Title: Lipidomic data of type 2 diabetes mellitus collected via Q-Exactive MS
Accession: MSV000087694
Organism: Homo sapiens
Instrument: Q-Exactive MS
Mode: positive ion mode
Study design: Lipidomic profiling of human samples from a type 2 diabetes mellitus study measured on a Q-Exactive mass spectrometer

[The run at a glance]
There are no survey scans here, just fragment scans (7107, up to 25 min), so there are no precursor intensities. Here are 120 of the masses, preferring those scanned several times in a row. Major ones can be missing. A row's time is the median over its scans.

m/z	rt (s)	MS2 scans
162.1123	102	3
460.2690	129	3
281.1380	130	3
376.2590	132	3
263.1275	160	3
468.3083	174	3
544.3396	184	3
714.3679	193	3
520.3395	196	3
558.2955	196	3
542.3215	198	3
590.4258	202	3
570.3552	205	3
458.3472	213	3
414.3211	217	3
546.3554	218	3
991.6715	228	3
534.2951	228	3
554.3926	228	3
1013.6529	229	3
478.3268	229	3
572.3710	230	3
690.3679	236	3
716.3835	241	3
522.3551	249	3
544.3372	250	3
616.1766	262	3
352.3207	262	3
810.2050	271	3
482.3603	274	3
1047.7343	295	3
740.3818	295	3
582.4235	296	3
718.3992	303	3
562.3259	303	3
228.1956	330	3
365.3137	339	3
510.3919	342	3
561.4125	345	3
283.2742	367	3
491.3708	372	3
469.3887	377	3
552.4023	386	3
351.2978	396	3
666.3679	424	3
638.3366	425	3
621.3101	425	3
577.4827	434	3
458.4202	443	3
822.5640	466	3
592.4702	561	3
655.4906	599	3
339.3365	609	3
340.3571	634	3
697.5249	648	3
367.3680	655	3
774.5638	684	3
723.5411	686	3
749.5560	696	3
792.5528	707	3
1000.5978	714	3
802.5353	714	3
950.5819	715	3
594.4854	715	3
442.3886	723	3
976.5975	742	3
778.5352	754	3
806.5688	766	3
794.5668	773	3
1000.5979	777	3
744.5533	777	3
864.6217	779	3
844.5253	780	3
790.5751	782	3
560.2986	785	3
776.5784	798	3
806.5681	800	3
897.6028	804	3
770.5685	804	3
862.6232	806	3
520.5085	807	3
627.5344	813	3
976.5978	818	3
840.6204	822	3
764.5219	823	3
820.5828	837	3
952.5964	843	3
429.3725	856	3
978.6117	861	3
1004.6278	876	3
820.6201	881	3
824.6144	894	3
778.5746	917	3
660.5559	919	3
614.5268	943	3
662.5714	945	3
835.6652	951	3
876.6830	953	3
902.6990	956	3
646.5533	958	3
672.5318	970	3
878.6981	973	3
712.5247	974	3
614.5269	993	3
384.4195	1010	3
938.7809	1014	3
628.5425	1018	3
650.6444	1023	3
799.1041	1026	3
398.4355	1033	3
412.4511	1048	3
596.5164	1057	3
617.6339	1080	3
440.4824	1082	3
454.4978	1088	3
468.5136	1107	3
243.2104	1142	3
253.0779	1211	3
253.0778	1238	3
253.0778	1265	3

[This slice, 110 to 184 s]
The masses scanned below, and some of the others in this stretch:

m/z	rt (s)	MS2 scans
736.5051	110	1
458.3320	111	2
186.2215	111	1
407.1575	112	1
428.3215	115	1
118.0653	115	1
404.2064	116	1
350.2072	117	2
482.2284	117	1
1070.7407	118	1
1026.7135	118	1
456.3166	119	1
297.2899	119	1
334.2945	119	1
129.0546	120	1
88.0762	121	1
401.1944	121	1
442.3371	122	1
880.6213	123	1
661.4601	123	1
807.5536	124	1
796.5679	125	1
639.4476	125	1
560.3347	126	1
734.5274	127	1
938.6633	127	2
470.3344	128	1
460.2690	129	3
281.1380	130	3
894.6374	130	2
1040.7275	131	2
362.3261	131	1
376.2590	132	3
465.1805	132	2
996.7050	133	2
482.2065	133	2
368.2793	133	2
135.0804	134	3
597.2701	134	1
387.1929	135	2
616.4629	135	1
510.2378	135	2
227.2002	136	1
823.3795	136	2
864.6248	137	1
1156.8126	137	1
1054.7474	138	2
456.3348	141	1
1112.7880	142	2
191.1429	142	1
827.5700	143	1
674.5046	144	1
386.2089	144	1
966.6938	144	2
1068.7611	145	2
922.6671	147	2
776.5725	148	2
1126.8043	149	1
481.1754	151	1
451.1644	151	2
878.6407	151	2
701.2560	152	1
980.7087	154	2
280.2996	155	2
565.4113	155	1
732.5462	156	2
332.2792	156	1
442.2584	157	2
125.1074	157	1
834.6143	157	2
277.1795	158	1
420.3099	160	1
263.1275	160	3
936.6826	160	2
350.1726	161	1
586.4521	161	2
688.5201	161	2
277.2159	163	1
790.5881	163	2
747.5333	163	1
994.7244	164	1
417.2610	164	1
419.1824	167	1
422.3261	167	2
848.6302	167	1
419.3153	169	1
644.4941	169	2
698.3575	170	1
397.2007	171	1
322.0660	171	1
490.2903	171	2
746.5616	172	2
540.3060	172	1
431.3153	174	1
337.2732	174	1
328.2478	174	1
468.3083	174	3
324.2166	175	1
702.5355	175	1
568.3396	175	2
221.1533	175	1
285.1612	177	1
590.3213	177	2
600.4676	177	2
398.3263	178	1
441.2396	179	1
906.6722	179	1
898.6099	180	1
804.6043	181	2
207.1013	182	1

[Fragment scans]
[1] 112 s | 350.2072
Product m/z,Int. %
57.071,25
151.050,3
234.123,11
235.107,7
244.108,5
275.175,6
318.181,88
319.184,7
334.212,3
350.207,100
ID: Ion C18H28N3O4+, likely [M+H]+ of C18H27N3O4; structure open.

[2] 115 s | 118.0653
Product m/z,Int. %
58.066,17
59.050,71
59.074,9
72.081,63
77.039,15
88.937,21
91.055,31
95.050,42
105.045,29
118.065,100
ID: Ion formula probably C8H8N+. Possibly formed in the source.

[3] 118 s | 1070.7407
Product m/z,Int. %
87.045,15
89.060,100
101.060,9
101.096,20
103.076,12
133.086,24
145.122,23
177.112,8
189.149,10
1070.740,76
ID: Ion formula probably C51H108NO21+. (p = 0.57).
Fragment ions: 87.045: C4H7O2+ | 89.060: C4H9O2+ | 101.060: C5H9O2+ | 101.096: C6H13O+ | 103.076: C5H11O2+ | 133.086: C6H13O3+ | 145.122: C8H17O2+ | 177.112: C8H17O4+ | 189.149: C10H21O3+ | 1070.740: C51H108NO21+ precursor

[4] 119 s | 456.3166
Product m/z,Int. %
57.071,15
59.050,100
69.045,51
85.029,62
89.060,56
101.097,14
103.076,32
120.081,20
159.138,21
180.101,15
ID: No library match. No confident formula. By mass alone: 120.081 C8H10N+, 103.076 C5H11O2+, 101.097 C6H13O+, 89.060 C4H9O2+, 85.029 C4H5O2+, 69.045 C3H5N2+, 57.071 C4H9+.

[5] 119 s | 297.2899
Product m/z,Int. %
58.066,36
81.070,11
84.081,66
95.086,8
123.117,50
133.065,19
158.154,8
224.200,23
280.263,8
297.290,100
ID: [M+H]+ of C18H36N2O; best candidate, uncertain: N-(2,2,6,6-tetramethylpiperidin-4-yl)nonanamide, CCCCCCCCC(=O)NC1CC(C)(C)NC(C)(C)C1. (p = 0.64). Likely class: Fatty Acyls.
Possible structures for C18H36N2O [M+H]+ (probability): N-(2,2,6,6-tetramethylpiperidin-4-yl)nonanamide, CCCCCCCCC(=O)NC1CC(C)(C)NC(C)(C)C1: 0.64 | CC1(C)CC(OC2CC(C)(C)NC(C)(C)C2)CC(C)(C)N1: 0.04 | something else: 0.32
Fragment ions: 58.066: C3H8N+ | 81.070: C6H9+ | 84.081: C5H10N+ | 95.086: C7H11+ | 123.117: C9H15+ | 158.154: C9H20NO+ | 280.263: C18H34NO+ (loss of NH3) | 297.290: C18H37N2O+ precursor

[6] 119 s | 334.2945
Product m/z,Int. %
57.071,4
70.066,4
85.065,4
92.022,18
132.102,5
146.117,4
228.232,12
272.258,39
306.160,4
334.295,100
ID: Tentatively 2-[2-[decyl-[2-(2-hydroxyethoxy)ethyl]amino]ethoxy]ethanol, CCCCCCCCCCN(CCOCCO)CCOCCO or a related isomer (C18H39NO4, [M+H]+). This scan alone may not settle the call. (p = 0.57).
Fragment ions: 57.071: C4H9+ | 70.066: C4H8N+ | 85.065: C5H9O+ | 132.102: C6H14NO2+ | 228.232: C14H30NO+ | 272.258: C16H34NO2+ (loss of C2H6O2) | 334.295: C18H40NO4+ precursor

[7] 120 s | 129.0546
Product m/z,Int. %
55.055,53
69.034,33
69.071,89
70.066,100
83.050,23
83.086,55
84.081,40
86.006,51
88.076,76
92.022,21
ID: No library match. No confident formula. Neutral losses: CH2O2 to 83.050, C2H4O2 to 69.034, C2H2O3 to 55.055. By mass alone: 83.050 C5H7O+, 69.034 C4H5O+.

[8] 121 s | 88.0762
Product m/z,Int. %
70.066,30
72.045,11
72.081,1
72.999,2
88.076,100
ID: Ion C4H10NO+, likely [M+H]+ of C4H9NO; structure open. (p = 0.83).
Fragment ions: 70.066: C4H8N+ (loss of H2O) | 72.045: C3H6NO+ (loss of CH4) | 88.076: C4H10NO+ precursor

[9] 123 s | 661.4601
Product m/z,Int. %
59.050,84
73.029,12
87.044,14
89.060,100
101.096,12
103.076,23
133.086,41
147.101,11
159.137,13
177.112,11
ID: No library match. No confident formula. By mass alone: 133.086 C6H13O3+, 103.076 C5H11O2+, 101.096 C6H13O+, 89.060 C4H9O2+, 87.044 C4H7O2+, 73.029 C3H5O2+.

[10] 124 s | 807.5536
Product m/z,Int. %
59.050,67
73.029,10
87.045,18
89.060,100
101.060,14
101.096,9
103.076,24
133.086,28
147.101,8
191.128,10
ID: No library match. No confident formula. By mass alone: 133.086 C6H13O3+, 103.076 C5H11O2+, 101.096 C6H13O+, 101.060 C5H9O2+, 89.060 C4H9O2+, 87.045 C4H7O2+, 73.029 C3H5O2+.

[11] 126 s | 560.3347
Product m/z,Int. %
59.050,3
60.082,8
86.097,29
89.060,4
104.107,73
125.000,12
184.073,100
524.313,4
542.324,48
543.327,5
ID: Ion C28H51NO8P+, likely [M+H]+ of C28H50NO8P; structure open. (p = 0.98). Likely class: Glycerophospholipids.
Fragment ions: 60.082: C3H10N+ | 86.097: C5H12N+ | 104.107: C5H14NO+ | 125.000: C2H6O4P+ | 184.073: C5H15NO4P+

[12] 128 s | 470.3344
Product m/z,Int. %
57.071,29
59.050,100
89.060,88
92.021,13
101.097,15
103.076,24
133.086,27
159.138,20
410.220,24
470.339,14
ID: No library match. No confident formula. By mass alone: 159.138 C9H19O2+, 103.076 C5H11O2+, 101.097 C6H13O+, 89.060 C4H9O2+.

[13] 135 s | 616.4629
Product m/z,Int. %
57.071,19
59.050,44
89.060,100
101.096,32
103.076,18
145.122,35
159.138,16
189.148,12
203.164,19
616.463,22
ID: Tentatively CCCCCCCCCCOCCOCCOCCOCCOCCOCCOCCOCCOCCOCCO or a related isomer (C30H62O11, [M+NH4]+). (p = 0.51). Likely class: Organooxygen compounds.
Fragment ions: 57.071: C4H9+ | 59.050: C3H7O+ | 89.060: C4H9O2+ | 101.096: C6H13O+ | 103.076: C5H11O2+ | 145.122: C8H17O2+ | 159.138: C9H19O2+ | 189.148: C10H21O3+ | 203.164: C11H23O3+ | 616.463: C30H66NO11+ precursor

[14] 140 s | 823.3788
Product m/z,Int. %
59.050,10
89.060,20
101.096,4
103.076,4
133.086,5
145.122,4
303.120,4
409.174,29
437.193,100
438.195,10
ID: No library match. No confident formula. By mass alone: 133.086 C6H13O3+, 89.060 C4H9O2+.

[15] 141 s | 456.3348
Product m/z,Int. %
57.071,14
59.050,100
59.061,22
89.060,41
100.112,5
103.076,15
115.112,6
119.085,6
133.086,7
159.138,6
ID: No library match. No confident formula. By mass alone: 159.138 C9H19O2+, 133.086 C6H13O3+, 119.085 C9H11+, 115.112 C7H15O+, 103.076 C5H11O2+, 100.112 C6H14N+, 89.060 C4H9O2+.

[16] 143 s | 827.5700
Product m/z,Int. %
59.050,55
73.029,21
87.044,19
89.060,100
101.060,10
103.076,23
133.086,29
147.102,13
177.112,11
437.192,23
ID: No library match. No confident formula. By mass alone: 147.102 C7H15O3+, 133.086 C6H13O3+, 103.076 C5H11O2+, 101.060 C5H9O2+, 89.060 C4H9O2+, 87.044 C4H7O2+, 73.029 C3H5O2+.

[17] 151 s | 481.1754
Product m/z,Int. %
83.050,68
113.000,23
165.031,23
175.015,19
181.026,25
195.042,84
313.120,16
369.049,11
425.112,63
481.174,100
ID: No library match. No confident formula. By mass alone: 83.050 C5H7O+.

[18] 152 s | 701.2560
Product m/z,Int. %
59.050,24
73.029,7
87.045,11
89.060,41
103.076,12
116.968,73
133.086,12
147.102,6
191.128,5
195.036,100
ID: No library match. No confident formula. By mass alone: 147.102 C7H15O3+, 133.086 C6H13O3+, 103.076 C5H11O2+, 89.060 C4H9O2+, 87.045 C4H7O2+, 73.029 C3H5O2+.

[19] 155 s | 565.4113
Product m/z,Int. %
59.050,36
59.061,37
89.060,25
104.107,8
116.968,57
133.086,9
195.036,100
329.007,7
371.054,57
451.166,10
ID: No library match. No confident formula. By mass alone: 133.086 C6H13O3+, 104.107 C5H14NO+, 89.060 C4H9O2+.

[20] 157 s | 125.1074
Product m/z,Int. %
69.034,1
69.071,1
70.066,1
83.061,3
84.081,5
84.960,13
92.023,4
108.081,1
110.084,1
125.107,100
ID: Ion formula probably C7H13N2+.

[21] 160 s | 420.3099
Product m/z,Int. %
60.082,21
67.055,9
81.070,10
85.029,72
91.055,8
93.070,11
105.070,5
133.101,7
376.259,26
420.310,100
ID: Ion C25H42NO4+, likely [M+H]+ of C25H41NO4; structure open. (p = 0.76). Likely class: Fatty Acyls.
Fragment ions: 60.082: C3H10N+ | 67.055: C5H7+ | 81.070: C6H9+ | 85.029: C4H5O2+ | 91.055: C7H7+ | 93.070: C7H9+ | 105.070: C8H9+ | 420.310: C25H42NO4+ precursor

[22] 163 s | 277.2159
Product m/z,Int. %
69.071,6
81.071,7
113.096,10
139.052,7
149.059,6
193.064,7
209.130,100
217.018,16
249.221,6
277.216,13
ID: Ion formula probably C18H29O2+. Much of the strong signal is not assigned to this ion.

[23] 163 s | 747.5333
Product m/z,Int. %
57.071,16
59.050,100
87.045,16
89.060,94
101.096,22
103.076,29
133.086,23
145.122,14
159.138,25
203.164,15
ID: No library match. No confident formula. By mass alone: 145.122 C8H17O2+, 133.086 C6H13O3+, 103.076 C5H11O2+, 101.096 C6H13O+, 89.060 C4H9O2+, 87.045 C4H7O2+.

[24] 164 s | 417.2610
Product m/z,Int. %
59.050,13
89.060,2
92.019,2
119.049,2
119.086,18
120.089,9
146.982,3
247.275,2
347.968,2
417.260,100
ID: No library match. No confident formula. By mass alone: 119.086 C9H11+, 119.049 C8H7O+, 89.060 C4H9O2+.

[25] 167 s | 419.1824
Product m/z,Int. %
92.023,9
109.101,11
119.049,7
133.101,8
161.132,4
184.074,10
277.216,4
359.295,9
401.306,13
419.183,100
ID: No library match. No confident formula. By mass alone: 133.101 C10H13+, 109.101 C8H13+.

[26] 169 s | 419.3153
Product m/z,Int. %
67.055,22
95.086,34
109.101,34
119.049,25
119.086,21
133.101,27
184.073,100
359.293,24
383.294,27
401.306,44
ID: The ion is best explained as C26H43O4+.
Fragment ions: 67.055: C5H7+ | 95.086: C7H11+ | 109.101: C8H13+ | 119.049: C8H7O+ | 119.086: C9H11+ | 133.101: C10H13+ | 401.306: C26H41O3+ (loss of H2O)

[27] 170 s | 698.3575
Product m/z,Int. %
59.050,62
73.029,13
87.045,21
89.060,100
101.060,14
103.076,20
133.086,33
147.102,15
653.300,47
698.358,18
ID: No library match. No confident formula. Neutral losses: C2H7N to 653.300. By mass alone: 147.102 C7H15O3+, 133.086 C6H13O3+, 103.076 C5H11O2+, 101.060 C5H9O2+, 89.060 C4H9O2+, 87.045 C4H7O2+, 73.029 C3H5O2+.

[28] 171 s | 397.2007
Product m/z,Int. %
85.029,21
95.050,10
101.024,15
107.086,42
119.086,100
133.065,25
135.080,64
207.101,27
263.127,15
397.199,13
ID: Ion formula probably C24H29O5+. (p = 0.74).
Fragment ions: 85.029: C4H5O2+ | 95.050: C6H7O+ | 101.024: C4H5O3+ | 107.086: C8H11+ | 119.086: C9H11+ | 133.065: C9H9O+ | 135.080: C9H11O+ | 207.101: C12H15O3+ | 397.199: C24H29O5+ precursor

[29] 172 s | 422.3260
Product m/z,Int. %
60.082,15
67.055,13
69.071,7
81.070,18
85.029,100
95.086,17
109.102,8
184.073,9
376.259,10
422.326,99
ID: Ion formula C25H44NO4+; adduct and structure open. (p = 1.00). Likely class: Fatty Acyls.
Fragment ions: 60.082: C3H10N+ | 67.055: C5H7+ | 69.071: C5H9+ | 81.070: C6H9+ | 85.029: C4H5O2+ | 95.086: C7H11+ | 109.102: C8H13+ | 422.326: C25H44NO4+ precursor

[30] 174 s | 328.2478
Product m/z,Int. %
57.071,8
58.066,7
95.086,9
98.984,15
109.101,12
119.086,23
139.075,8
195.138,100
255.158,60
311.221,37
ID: Ion C18H34NO4+, likely [M+NH4]+ of C18H30O4; structure open. (p = 0.94).
Fragment ions: 57.071: C4H9+ | 95.086: C7H11+ | 109.101: C8H13+ | 119.086: C9H11+ | 139.075: C8H11O2+ | 195.138: C12H19O2+ | 311.221: C18H31O4+ (loss of NH3)

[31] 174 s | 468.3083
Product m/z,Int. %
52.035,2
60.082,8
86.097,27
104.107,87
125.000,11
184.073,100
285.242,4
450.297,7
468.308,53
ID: Level 3: LPC 14:0 | C22H46NO7P | [M+H]+.
Fragment ions: 60.082: C3H10N+ | 86.097: C5H12N+ | 104.107: C5H14NO+ | 125.000: C2H6O4P+ | 184.073: C5H15NO4P+ | 468.308: C22H47NO7P+ precursor

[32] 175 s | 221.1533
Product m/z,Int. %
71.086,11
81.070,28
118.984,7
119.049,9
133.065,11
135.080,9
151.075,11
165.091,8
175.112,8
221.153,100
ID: Ion C14H21O2+, likely [M+H]+ of C14H20O2; structure open. (p = 0.99). Likely class: Organooxygen compounds.
Possible structures for C14H20O2 [M+H]+ (probability): 1-(4-ethoxyphenyl)-4-methylpentan-1-one, CCOc1ccc(C(=O)CCC(C)C)cc1: 0.34 | 1-(2-ethoxyphenyl)-4-methylpentan-1-one, CCOc1ccccc1C(=O)CCC(C)C: 0.04 | something else: 0.62
Fragment ions: 71.086: C5H11+ | 81.070: C6H9+ | 119.049: C8H7O+ | 133.065: C9H9O+ (loss of C5H12O) | 135.080: C9H11O+ (loss of C5H10O) | 151.075: C9H11O2+ (loss of C5H10) | 165.091: C10H13O2+ (loss of C4H8) | 175.112: C12H15O+ (loss of C2H6O) | 221.153: C14H21O2+ precursor

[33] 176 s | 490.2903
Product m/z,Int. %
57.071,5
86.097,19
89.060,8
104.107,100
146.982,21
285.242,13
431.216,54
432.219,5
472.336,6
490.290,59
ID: Elutes with scan 31, and the two masses fit one molecule, C22H46NO7P, as [M+H]+ there and [M+Na]+ here. Lipid LPC 14:0 (C22H46NO7P, [M+Na]+), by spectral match. The spectrum gives chain length, not branching or attachment site. (lysophosphatidylcholine).
Fragment ions: 86.097: C5H12N+ | 104.107: C5H14NO+ | 146.982: C2H5NaO4P+ | 490.290: C22H46NNaO7P+ precursor

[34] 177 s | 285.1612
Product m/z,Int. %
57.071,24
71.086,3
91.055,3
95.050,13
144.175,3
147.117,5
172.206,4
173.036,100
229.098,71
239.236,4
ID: Ion C15H26O3P+, likely [M+H]+ of C15H25O3P; structure open. (p = 0.98). Likely class: Benzene and substituted derivatives.
Possible structures for C15H25O3P [M+H]+ (probability): (2,4-ditert-butylphenoxy)-methylphosphinic acid, CC(C)(C)c1ccc(OP(C)(=O)O)c(C(C)(C)C)c1: 0.32 | (2,4-ditert-butylphenyl) methyl hydrogen phosphite, COP(O)Oc1ccc(C(C)(C)C)cc1C(C)(C)C: 0.18 | something else: 0.50
Fragment ions: 57.071: C4H9+ | 147.117: C11H15+ | 173.036: C7H10O3P+ | 229.098: C11H18O3P+ (loss of C4H8)

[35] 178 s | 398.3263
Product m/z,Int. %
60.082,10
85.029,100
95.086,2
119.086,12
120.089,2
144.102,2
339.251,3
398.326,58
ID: Ion formula C23H44NO4+; adduct and structure open. (p = 1.00). Likely class: Fatty Acyls.
Fragment ions: 60.082: C3H10N+ | 85.029: C4H5O2+ | 119.086: C9H11+ | 398.326: C23H44NO4+ precursor

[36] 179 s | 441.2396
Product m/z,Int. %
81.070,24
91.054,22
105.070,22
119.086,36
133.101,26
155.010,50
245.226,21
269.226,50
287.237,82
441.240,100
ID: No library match. No confident formula. By mass alone: 133.101 C10H13+, 119.086 C9H11+, 105.070 C8H9+, 91.054 C7H7+, 81.070 C6H9+.

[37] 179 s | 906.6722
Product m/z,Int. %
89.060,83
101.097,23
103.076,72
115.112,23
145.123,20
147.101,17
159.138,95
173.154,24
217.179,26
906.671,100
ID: Ion formula probably C45H96NO16+. (p = 0.69).
Fragment ions: 89.060: C4H9O2+ | 101.097: C6H13O+ | 103.076: C5H11O2+ | 115.112: C7H15O+ | 145.123: C8H17O2+ | 159.138: C9H19O2+ | 173.154: C10H21O2+ | 906.671: C45H96NO16+ precursor

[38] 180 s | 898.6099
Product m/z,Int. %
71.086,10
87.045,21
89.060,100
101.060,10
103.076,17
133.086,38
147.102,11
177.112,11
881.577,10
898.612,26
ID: Tentatively CCCCCCCCCc1ccc(OCCOCCOCCOCCOCCOCCOCCOCCOCCOCCOCCOCCOCCOCCOCCO)cc1 or a related isomer (C45H84O16, [M+NH4]+). (p = 0.52). Likely class: Phenol ethers.
Possible structures for C45H84O16 [M+NH4]+ (probability): CCCCCCCCCc1ccc(OCCOCCOCCOCCOCCOCCOCCOCCOCCOCCOCCOCCOCCOCCOCCO)cc1: 0.38 | CCCCCCCCCc1ccccc1OCCOCCOCCOCCOCCOCCOCCOCCOCCOCCOCCOCCOCCOCCOCCO: 0.06 | CCC(C)CCC(CC)c1ccc(OCCOCCOCCOCCOCCOCCOCCOCCOCCOCCOCCOCCOCCOCCOCCO)cc1: 0.04 | CCCCCCC(C)(C)c1ccc(OCCOCCOCCOCCOCCOCCOCCOCCOCCOCCOCCOCCOCCOCCOCCO)cc1: 0.04 | CCCCCC(C)(CC)c1ccc(OCCOCCOCCOCCOCCOCCOCCOCCOCCOCCOCCOCCOCCOCCOCCO)cc1: 0.03 | something else: 0.45
Fragment ions: 71.086: C5H11+ | 87.045: C4H7O2+ | 89.060: C4H9O2+ | 101.060: C5H9O2+ | 103.076: C5H11O2+ | 133.086: C6H13O3+ | 147.102: C7H15O3+ | 177.112: C8H17O4+ | 898.612: C45H88NO16+ precursor

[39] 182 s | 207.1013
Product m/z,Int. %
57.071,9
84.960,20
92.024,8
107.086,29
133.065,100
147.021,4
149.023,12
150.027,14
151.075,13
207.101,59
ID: Ion formula C12H15O3+; adduct and structure open. (p = 1.00).
Fragment ions: 57.071: C4H9+ | 107.086: C8H11+ | 133.065: C9H9O+ (loss of C3H6O2) | 149.023: C8H5O3+ (loss of C4H10) | 151.075: C9H11O2+ (loss of C3H4O) | 207.101: C12H15O3+ precursor

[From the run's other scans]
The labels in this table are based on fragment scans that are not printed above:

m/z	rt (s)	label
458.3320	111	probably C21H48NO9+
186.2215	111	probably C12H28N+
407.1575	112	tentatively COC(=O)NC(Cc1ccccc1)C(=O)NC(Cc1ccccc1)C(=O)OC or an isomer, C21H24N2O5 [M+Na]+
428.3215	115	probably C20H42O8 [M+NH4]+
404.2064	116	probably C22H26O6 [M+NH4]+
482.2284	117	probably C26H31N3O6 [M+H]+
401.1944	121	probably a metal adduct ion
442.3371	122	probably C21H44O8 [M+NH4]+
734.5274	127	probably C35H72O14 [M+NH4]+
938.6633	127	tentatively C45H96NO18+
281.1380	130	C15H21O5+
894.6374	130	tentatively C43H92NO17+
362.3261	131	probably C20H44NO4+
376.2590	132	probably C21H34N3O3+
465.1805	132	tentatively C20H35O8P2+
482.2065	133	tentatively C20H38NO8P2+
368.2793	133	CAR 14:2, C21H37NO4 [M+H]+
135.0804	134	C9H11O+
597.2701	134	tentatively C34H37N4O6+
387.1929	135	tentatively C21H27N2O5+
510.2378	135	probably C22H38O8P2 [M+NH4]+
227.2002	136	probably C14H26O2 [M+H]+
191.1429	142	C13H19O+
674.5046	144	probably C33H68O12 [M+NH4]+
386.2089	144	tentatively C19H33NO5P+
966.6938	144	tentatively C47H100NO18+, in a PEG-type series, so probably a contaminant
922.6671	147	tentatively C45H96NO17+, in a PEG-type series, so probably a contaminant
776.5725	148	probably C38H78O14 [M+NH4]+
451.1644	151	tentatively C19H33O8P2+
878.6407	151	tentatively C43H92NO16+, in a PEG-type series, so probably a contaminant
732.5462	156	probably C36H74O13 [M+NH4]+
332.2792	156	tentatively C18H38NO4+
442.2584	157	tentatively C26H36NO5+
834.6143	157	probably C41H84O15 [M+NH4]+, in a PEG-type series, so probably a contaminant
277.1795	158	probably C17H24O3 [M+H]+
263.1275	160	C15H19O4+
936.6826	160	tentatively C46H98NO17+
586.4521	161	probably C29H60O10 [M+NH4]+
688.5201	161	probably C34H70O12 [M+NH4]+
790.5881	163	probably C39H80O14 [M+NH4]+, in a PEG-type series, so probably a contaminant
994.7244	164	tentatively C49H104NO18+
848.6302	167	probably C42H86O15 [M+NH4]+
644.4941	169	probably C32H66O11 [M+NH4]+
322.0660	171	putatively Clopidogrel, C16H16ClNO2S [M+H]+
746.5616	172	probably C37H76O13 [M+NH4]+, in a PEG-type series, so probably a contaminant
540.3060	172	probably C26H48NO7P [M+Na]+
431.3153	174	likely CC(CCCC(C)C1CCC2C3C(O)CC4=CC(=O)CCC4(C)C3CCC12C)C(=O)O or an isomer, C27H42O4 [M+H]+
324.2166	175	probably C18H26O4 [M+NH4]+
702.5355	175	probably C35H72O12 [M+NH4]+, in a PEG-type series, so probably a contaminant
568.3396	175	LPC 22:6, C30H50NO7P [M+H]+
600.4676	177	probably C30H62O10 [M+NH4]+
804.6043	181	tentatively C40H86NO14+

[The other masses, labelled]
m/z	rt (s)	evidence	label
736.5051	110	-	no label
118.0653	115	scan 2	tentatively C8H8N+
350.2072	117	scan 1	probably C18H27N3O4 [M+H]+
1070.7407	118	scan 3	tentatively C51H108NO21+
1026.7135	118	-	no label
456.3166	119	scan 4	no label
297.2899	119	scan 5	tentatively N-(2,2,6,6-tetramethylpiperidin-4-yl)nonanamide, C18H36N2O [M+H]+, usually a lab contaminant
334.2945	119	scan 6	tentatively 2-[2-[decyl-[2-(2-hydroxyethoxy)ethyl]amino]ethoxy]ethanol or an isomer, C18H39NO4 [M+H]+, usually a lab contaminant
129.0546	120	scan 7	no label
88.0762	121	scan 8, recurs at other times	probably C4H9NO [M+H]+ (perhaps background, or a peak's tail)
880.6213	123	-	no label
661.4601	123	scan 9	no label
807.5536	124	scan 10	no label
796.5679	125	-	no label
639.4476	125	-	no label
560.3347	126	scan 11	probably C28H50NO8P [M+H]+
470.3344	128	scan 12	no label
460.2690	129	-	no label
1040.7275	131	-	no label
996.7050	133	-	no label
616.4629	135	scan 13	tentatively CCCCCCCCCCOCCOCCOCCOCCOCCOCCOCCOCCOCCOCCO or an isomer, C30H62O11 [M+NH4]+, usually a lab contaminant
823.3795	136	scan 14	no label
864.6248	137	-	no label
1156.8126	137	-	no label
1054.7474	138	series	probably a PEG-type polymer or detergent, in a series with steps of C2H4O
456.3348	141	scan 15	no label
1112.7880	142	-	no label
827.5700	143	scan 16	no label
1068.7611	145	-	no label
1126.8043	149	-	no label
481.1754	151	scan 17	no label
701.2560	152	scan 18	no label
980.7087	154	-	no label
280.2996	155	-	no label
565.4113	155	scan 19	no label
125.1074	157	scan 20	tentatively C7H13N2+
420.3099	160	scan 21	probably C25H41NO4 [M+H]+
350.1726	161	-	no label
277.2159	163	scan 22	tentatively C18H29O2+ (the spectrum may be mixed)
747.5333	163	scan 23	no label
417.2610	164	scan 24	no label
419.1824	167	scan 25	no label
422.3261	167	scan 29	C25H44NO4+
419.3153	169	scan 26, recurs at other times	C26H43O4+ (perhaps background, or a peak's tail)
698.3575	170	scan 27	no label
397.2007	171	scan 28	tentatively C24H29O5+
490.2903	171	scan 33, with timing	probably [M+Na]+ of the molecule that gives 468.3083 (LPC 14:0)
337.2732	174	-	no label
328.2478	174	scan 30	probably C18H30O4 [M+NH4]+
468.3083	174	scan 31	LPC 14:0, C22H46NO7P [M+H]+
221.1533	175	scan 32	probably C14H20O2 [M+H]+
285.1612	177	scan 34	probably C15H25O3P [M+H]+
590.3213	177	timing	probably [M+Na]+ of the molecule that gives 568.3396 (LPC 22:6)
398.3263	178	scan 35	C23H44NO4+
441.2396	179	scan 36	no label
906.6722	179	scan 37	tentatively C45H96NO16+
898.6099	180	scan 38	tentatively CCCCCCCCCc1ccc(OCCOCCOCCOCCOCCOCCOCCOCCOCCOCCOCCOCCOCCOCCOCCO)cc1 or an isomer, C45H84O16 [M+NH4]+, usually a lab contaminant
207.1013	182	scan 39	C12H15O3+

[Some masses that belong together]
- At 174 s, 2 masses probably come from one molecule, LPC 14:0 (C22H46NO7P): 468.3083 [M+H]+ and 490.2903 [M+Na]+.
- At 175 s, 2 masses probably come from one molecule, LPC 22:6 (C30H50NO7P): 568.3396 [M+H]+ and 590.3213 [M+Na]+.